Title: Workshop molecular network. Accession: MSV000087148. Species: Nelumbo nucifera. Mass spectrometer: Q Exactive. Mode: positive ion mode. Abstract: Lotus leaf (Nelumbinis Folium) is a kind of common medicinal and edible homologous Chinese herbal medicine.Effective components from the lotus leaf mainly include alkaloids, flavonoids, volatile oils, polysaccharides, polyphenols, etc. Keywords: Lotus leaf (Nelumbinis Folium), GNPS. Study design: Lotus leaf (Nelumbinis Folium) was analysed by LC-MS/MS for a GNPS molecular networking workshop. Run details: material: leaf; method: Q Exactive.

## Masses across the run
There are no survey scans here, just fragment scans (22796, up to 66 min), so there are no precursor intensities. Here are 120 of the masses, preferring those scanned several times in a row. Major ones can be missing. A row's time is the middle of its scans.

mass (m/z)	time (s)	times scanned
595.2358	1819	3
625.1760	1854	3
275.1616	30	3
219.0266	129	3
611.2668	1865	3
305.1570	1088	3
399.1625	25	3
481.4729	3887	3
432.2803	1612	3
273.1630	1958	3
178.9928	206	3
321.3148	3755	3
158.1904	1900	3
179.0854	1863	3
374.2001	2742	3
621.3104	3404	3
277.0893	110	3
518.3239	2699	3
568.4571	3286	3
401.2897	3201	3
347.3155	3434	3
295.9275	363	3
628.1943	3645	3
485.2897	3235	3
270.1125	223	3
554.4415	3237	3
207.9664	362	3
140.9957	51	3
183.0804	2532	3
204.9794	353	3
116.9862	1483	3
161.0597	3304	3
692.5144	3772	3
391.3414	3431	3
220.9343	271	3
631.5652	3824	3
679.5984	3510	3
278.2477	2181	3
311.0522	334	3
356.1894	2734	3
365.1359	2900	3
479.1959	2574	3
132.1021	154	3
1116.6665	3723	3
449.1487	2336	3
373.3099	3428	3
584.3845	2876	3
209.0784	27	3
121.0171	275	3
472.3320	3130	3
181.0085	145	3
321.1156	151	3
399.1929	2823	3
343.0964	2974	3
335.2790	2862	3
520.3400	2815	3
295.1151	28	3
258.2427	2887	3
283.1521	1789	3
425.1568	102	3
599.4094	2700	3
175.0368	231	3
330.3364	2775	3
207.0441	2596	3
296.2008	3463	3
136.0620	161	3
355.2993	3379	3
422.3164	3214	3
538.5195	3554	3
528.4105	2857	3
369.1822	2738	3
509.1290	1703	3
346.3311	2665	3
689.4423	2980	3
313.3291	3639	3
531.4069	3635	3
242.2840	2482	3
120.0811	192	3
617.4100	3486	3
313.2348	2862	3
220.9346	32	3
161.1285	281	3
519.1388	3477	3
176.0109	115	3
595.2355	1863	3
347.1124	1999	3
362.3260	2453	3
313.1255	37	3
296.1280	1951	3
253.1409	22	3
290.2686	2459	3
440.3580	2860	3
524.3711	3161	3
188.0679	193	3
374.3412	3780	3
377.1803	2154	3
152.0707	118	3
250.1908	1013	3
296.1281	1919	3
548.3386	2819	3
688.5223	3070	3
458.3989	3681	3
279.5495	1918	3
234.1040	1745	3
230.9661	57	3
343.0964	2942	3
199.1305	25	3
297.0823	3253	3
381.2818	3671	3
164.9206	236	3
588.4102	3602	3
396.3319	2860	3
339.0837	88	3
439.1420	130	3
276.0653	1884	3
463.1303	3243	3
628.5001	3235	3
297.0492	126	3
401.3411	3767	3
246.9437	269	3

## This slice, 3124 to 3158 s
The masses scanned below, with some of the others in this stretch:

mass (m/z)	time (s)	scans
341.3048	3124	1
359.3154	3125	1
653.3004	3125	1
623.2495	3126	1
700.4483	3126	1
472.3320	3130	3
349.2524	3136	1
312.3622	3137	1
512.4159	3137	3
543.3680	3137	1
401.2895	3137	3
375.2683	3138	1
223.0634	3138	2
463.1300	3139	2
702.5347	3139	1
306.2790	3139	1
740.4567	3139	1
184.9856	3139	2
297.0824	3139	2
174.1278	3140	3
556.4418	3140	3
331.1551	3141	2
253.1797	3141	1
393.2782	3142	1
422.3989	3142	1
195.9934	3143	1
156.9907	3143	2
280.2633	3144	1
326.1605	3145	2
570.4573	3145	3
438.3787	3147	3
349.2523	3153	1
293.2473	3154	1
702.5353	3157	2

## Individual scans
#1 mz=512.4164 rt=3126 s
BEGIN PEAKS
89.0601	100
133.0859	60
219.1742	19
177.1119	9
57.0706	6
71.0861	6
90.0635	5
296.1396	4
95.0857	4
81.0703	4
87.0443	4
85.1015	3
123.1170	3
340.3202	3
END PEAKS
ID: Tentative composition C26H58NO8+.
Peaks:
  57.0706: C4H9+
  71.0861: C5H11+
  89.0601: C4H9O2+
  133.0859: C6H13O3+
  177.1119: C8H17O4+
  219.1742: C15H23O+
Candidates for C26H54O8 [M+NH4]+, with the chance of each:
  Dodecylheptaglycol, CCCCCCCCCCCCOCCOCCOCCOCCOCCOCCOCCO: 0.36
  none of these: 0.64

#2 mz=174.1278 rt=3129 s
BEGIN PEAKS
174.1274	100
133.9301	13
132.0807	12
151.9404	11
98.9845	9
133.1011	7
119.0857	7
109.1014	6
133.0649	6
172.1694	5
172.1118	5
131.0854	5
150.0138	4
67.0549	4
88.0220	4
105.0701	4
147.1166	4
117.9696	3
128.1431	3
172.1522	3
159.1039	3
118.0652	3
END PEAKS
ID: Ion formula C12H16N+; adduct and structure open. A better scan would help confirm this.

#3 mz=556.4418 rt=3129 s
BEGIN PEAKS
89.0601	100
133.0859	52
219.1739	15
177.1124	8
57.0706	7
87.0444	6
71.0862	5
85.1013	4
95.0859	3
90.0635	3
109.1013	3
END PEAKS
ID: Tentatively Octaethylene glycol monododecyl ether, CCCCCCCCCCCCOCCOCCOCCOCCOCCOCCOCCOCCO or a related isomer (C28H58O9, [M+NH4]+). Class: Organooxygen compounds.
Peaks:
  57.0706: C4H9+
  71.0862: C5H11+
  85.1013: C6H13+
  87.0444: C4H7O2+
  89.0601: C4H9O2+
  133.0859: C6H13O3+
  177.1124: C8H17O4+
  219.1739: C15H23O+
Candidates for C28H58O9 [M+NH4]+, with the chance of each:
  Octaethylene glycol monododecyl ether, CCCCCCCCCCCCOCCOCCOCCOCCOCCOCCOCCOCCO: 0.39
  none of these: 0.61

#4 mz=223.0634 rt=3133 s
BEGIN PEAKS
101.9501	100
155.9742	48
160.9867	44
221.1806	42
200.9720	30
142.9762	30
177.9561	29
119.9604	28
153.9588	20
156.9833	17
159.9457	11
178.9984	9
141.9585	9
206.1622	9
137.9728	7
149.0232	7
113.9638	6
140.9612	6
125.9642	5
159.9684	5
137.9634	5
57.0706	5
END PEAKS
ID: Probably not a sample metabolite as such: iron adduct ion, FeC8H18NONa+.

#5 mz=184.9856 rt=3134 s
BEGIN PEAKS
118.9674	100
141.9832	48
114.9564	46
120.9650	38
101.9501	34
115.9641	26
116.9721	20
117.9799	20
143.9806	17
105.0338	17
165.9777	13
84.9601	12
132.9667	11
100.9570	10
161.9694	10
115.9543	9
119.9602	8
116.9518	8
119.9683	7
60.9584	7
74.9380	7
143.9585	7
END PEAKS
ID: Likely inorganic or metal-containing ion.

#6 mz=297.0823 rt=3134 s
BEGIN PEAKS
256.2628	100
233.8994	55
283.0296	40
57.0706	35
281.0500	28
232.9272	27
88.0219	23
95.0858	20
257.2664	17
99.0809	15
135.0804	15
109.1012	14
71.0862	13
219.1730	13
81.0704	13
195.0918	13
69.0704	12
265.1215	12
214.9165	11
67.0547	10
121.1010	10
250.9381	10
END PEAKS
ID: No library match. Formula: undetermined. Low-mass fragments fit 95.0858 C7H11+, 81.0704 C6H9+, 69.0704 C5H9+, 67.0547 C5H7+.

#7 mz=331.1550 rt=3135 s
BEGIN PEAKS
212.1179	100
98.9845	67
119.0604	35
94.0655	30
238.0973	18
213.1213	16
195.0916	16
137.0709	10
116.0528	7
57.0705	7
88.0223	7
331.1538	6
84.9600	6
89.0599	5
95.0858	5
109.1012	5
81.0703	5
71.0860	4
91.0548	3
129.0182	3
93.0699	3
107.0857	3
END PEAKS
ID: Tentative composition C20H19N4O+. Class: Benzene and substituted derivatives.
Peaks:
  57.0705: C4H9+
  81.0703: C6H9+
  94.0655: C6H8N+
  95.0858: C7H11+
  109.1012: C8H13+
  119.0604: C7H7N2+
  137.0709: C7H9N2O+
  195.0916: C13H11N2+
  212.1179: C13H14N3+
  238.0973: C14H12N3O+ (loss of C6H7N)
  331.1538: precursor
Candidates for C20H18N4O [M+H]+, with the chance of each:
  1-(N,N'-diphenylcarbamimidoyl)-3-phenylurea, O=C(NC(=Nc1ccccc1)Nc1ccccc1)Nc1ccccc1: 0.34
  none of these: 0.66

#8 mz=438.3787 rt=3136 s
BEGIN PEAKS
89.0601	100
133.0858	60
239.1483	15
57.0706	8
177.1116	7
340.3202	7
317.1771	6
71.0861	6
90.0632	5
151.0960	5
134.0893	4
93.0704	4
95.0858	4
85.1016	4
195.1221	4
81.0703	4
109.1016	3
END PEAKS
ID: Likely formula C23H48O6 ([M+NH4]+, ion C23H52NO6+). Class: Organooxygen compounds.
Peaks:
  57.0706: C4H9+
  71.0861: C5H11+
  151.0960: C6H15O4+
  239.1483: C10H23O6+
Candidates for C23H48O6 [M+NH4]+, with the chance of each:
  2-[2-[2-[2-(2-tridecoxyethoxy)ethoxy]ethoxy]ethoxy]ethanol, CCCCCCCCCCCCCOCCOCCOCCOCCOCCO: 0.13
  CCCCCCCCCCCC(C)OCCOCCOCCOCCOCCO (in silico): 0.08
  CCCCCCCC(CCCCC)OCCOCCOCCOCCOCCO: 0.03
  none of these: 0.76

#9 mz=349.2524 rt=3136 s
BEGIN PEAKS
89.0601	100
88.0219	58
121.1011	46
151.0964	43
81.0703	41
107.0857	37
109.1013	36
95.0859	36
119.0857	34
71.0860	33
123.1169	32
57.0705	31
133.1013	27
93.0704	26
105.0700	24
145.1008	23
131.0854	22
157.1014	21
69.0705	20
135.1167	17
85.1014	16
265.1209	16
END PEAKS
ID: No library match. Formula: undetermined. Low-mass fragments fit 157.1014 C12H13+, 135.1167 C10H15+, 133.1013 C10H13+, 131.0854 C10H11+, 123.1169 C9H15+, 121.1011 C9H13+, 119.0857 C9H11+, 109.1013 C8H13+, 107.0857 C8H11+, 105.0700 C8H9+, 95.0859 C7H11+, 93.0704 C7H9+, 89.0601 C4H9O2+, 85.1014 C6H13+, 81.0703 C6H9+, 71.0860 C5H11+.

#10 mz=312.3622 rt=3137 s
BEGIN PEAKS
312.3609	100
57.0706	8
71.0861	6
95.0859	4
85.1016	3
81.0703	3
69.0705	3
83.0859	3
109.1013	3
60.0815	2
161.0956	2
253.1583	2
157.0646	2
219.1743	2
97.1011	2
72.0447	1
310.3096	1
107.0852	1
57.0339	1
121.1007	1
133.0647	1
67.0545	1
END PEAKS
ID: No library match. Formula: undetermined. Low-mass fragments fit 109.1013 C8H13+, 107.0852 C8H11+, 97.1011 C7H13+, 95.0859 C7H11+, 85.1016 C6H13+, 83.0859 C6H11+, 81.0703 C6H9+, 72.0447 C3H6NO+, 71.0861 C5H11+, 67.0545 C5H7+, 57.0339 C3H5O+.

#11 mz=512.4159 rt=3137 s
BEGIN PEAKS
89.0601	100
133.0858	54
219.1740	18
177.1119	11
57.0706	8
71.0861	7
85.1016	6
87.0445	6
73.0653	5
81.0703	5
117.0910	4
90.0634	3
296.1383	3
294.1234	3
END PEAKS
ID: Tentative composition C26H58NO8+.
Peaks:
  57.0706: C4H9+
  71.0861: C5H11+
  73.0653: C4H9O+
  81.0703: C6H9+
  85.1016: C6H13+
  87.0445: C4H7O2+
  89.0601: C4H9O2+
  117.0910: C6H13O2+
  133.0858: C6H13O3+
  177.1119: C8H17O4+
  219.1740: C15H23O+
Candidates for C26H54O8 [M+NH4]+, with the chance of each:
  Dodecylheptaglycol, CCCCCCCCCCCCOCCOCCOCCOCCOCCOCCOCCO: 0.36
  none of these: 0.64

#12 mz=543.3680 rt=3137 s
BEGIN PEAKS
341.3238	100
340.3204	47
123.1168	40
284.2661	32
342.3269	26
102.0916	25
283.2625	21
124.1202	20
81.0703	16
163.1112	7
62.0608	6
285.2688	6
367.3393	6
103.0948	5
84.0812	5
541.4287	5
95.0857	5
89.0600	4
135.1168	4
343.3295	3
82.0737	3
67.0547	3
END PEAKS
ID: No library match. Formula: undetermined. Low-mass fragments fit 123.1168 C9H15+, 102.0916 C5H12NO+, 81.0703 C6H9+.

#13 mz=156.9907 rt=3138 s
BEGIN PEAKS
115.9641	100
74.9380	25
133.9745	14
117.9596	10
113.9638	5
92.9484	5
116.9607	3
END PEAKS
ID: Likely inorganic or metal-containing ion.

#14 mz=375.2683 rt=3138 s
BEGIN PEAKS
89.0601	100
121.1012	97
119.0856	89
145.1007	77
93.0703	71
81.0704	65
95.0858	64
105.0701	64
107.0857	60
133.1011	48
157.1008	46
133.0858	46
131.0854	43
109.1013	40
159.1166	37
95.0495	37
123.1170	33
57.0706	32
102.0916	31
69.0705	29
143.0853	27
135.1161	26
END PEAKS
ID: Tentative composition C27H35O+.
Peaks:
  57.0706: C4H9+
  69.0705: C5H9+
  81.0704: C6H9+
  93.0703: C7H9+
  95.0495: C6H7O+
  95.0858: C7H11+
  105.0701: C8H9+
  107.0857: C8H11+
  109.1013: C8H13+
  119.0856: C9H11+
  121.1012: C9H13+
  123.1170: C9H15+
  131.0854: C10H11+
  133.1011: C10H13+
  135.1161: C10H15+
  143.0853: C11H11+
  145.1007: C11H13+
  157.1008: C12H13+
  159.1166: C12H15+
Candidates, with the chance of each:
  3-hydroxy-10'-apo-alpha-carotenal, CC(C=CC=O)=CC=CC=C(C)C=CC=C(C)C=CC1C(C)=CC(O)CC1(C)C as [M+H-H2O]+: 0.13
  CC(C=CC=O)=CC=CC=C(C)C=CC=C(C)C=CC1C(C)=CC=CC1(C)C as [M+H]+ (in silico): 0.09
  none of these: 0.78

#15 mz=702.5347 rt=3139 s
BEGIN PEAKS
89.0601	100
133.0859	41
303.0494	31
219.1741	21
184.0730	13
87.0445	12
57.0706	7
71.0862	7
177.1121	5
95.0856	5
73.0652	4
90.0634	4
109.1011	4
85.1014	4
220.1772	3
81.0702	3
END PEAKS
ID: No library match. Formula: undetermined. Low-mass fragments fit 133.0859 C6H13O3+, 89.0601 C4H9O2+, 87.0445 C4H7O2+.

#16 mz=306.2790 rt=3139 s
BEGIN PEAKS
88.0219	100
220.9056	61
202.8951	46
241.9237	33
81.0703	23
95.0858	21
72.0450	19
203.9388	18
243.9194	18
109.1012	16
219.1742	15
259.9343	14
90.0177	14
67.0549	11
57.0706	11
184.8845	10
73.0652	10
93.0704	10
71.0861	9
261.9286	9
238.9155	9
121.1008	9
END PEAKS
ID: Tentative composition C20H36NO+. The call may need more than this one scan. Much of the strong signal is not assigned to this ion.

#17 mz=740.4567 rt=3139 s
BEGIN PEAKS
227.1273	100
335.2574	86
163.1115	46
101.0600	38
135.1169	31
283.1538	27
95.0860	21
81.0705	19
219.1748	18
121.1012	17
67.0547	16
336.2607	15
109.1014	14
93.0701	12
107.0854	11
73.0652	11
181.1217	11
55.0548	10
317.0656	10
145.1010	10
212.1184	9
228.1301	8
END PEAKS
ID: Tentative composition C39H66NO12+.
Peaks:
  55.0548: C4H7+
  67.0547: C5H7+
  73.0652: C4H9O+
  81.0705: C6H9+
  93.0701: C7H9+
  95.0860: C7H11+
  101.0600: C5H9O2+
  107.0854: C8H11+
  109.1014: C8H13+
  121.1012: C9H13+
  135.1169: C10H15+
  145.1010: C11H13+
  163.1115: C11H15O+
  181.1217: C11H17O2+
  219.1748: C15H23O+
  227.1273: C12H19O4+
  283.1538: C15H23O5+
  317.0656: C16H13O7+
  335.2574: C21H35O3+

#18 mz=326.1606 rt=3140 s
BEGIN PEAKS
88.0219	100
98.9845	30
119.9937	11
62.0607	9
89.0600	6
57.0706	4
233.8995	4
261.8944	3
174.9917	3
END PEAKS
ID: Tentatively CN(C)C(=S)Sc1cc(C(C)(C)C)c(O)c(C(C)(C)C)c1 or a related isomer (C17H27NOS2, [M+H]+).
Peaks:
  62.0607: C2H8NO+
  88.0219: C3H6NS+
  119.9937: C3H6NS2+
Candidates for C17H27NOS2 [M+H]+, with the chance of each:
  CN(C)C(=S)Sc1cc(C(C)(C)C)c(O)c(C(C)(C)C)c1: 0.28
  none of these: 0.72

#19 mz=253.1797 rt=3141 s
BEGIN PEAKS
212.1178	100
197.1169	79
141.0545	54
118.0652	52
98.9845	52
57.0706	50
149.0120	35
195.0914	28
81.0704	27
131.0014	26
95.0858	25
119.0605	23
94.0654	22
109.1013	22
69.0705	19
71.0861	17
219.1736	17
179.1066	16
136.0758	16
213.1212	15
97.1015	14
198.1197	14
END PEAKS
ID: Likely formula C15H24O3 ([M+H]+, ion C15H25O3+). Much of the strong signal is not assigned to this ion.

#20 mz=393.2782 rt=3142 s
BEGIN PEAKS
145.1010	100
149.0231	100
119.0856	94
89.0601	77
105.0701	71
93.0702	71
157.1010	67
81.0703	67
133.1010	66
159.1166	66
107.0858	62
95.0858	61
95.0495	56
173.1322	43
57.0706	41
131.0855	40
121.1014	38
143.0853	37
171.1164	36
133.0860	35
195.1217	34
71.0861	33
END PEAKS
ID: Tentative composition C27H37O2+.
Peaks:
  57.0706: C4H9+
  71.0861: C5H11+
  81.0703: C6H9+
  93.0702: C7H9+
  95.0495: C6H7O+
  95.0858: C7H11+
  105.0701: C8H9+
  107.0858: C8H11+
  119.0856: C9H11+
  121.1014: C9H13+
  131.0855: C10H11+
  133.1010: C10H13+
  143.0853: C11H11+
  145.1010: C11H13+
  157.1010: C12H13+
  159.1166: C12H15+
  171.1164: C13H15+
  173.1322: C13H17+
Candidates for C27H36O2 [M+H]+, with the chance of each:
  3-hydroxy-10'-apo-alpha-carotenal, CC(C=CC=O)=CC=CC=C(C)C=CC=C(C)C=CC1C(C)=CC(O)CC1(C)C: 0.37
  none of these: 0.63

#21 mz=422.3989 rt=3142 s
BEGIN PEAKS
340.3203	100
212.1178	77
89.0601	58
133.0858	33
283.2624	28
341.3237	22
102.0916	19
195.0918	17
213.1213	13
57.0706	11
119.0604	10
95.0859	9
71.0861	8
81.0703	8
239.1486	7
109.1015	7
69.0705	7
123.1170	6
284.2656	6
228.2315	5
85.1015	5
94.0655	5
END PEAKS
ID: Tentative composition C27H52NO2+.

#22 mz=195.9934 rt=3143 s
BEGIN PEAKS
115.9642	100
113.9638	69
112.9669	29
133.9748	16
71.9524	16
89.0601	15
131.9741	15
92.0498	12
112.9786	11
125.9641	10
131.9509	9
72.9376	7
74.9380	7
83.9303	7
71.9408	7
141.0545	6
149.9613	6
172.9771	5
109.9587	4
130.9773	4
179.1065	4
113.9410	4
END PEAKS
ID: Likely inorganic or metal-containing ion.

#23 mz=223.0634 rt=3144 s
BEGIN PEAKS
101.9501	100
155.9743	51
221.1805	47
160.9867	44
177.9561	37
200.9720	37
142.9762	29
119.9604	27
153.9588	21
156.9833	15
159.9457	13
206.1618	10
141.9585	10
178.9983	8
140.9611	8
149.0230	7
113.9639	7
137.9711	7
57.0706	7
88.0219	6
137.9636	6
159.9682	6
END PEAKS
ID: Probably not a sample metabolite as such: iron adduct ion, FeC8H18NONa+.

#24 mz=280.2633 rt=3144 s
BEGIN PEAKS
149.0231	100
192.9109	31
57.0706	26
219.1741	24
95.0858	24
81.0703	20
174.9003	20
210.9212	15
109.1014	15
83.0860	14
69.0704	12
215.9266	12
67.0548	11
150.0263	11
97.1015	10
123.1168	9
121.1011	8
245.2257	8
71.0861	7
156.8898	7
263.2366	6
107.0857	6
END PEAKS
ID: Likely formula C18H30O ([M+NH4]+, ion C18H34NO+). Much of the strong signal is not assigned to this ion.

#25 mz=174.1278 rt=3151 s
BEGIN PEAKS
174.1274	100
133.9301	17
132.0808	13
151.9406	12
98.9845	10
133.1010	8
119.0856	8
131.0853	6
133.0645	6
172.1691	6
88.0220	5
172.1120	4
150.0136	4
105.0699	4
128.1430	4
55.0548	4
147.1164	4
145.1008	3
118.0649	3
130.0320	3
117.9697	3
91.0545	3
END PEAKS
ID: Ion formula C12H16N+; adduct and structure open. A better scan would help confirm this.

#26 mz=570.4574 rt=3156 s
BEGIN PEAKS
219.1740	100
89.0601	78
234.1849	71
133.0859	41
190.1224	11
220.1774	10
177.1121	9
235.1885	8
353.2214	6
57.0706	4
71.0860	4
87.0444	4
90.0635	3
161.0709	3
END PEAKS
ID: Tentative composition C29H64NO9+. The call may need more than this one scan.
Peaks:
  57.0706: C4H9+
  89.0601: C4H9O2+
  133.0859: C6H13O3+
  177.1121: C8H17O4+
  190.1224: C12H16NO+
  219.1740: C15H23O+
  234.1849: C15H24NO+

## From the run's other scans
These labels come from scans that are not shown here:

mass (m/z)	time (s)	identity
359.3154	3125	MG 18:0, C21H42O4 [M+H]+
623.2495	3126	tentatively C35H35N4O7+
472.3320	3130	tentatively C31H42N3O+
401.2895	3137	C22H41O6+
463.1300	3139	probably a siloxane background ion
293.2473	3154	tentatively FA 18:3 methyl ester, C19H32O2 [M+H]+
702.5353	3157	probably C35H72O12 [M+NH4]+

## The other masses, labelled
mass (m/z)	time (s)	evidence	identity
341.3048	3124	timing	probably [M+H-H2O]+ of the molecule that gives 359.3154 (MG 18:0)
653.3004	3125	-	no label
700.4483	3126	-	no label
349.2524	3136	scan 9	no label
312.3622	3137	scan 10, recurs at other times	no label (perhaps background, or a peak's tail)
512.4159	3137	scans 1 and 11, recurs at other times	tentatively C26H58NO8+ (perhaps background, or a peak's tail)
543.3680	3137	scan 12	no label
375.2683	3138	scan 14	tentatively C27H35O+
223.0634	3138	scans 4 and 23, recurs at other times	probably an iron adduct ion (perhaps background, or a peak's tail)
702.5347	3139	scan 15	no label
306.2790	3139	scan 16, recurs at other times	tentatively C20H36NO+ (the spectrum may be mixed) (perhaps background, or a peak's tail)
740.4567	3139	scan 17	tentatively C39H66NO12+
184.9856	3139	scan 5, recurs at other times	probably an inorganic or metal-containing ion (perhaps background, or a peak's tail)
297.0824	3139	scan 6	no label
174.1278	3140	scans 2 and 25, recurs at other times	probably C12H16N+ (perhaps background, or a peak's tail)
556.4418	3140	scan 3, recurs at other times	tentatively Octaethylene glycol monododecyl ether or an isomer, C28H58O9 [M+NH4]+, usually a lab contaminant (perhaps background, or a peak's tail)
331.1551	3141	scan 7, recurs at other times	tentatively C20H19N4O+ (perhaps background, or a peak's tail)
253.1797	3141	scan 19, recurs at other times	probably C15H24O3 [M+H]+ (the spectrum may be mixed) (perhaps background, or a peak's tail)
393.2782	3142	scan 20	tentatively C27H37O2+
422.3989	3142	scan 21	tentatively C27H52NO2+
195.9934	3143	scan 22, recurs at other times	probably an inorganic or metal-containing ion (perhaps background, or a peak's tail)
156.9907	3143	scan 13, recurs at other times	probably an inorganic or metal-containing ion (perhaps background, or a peak's tail)
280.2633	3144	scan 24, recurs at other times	probably C18H30O [M+NH4]+ (the spectrum may be mixed) (perhaps background, or a peak's tail)
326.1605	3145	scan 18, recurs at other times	tentatively CN(C)C(=S)Sc1cc(C(C)(C)C)c(O)c(C(C)(C)C)c1 or an isomer, C17H27NOS2 [M+H]+ (perhaps background, or a peak's tail)
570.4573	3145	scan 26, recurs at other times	tentatively C29H64NO9+ (perhaps background, or a peak's tail)
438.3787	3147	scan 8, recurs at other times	probably C23H48O6 [M+NH4]+ (perhaps background, or a peak's tail)
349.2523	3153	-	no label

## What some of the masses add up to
- At 3125 s, 2 masses probably come from one molecule, MG 18:0 (C21H42O4): 359.3154 [M+H]+ and 341.3048 [M+H-H2O]+.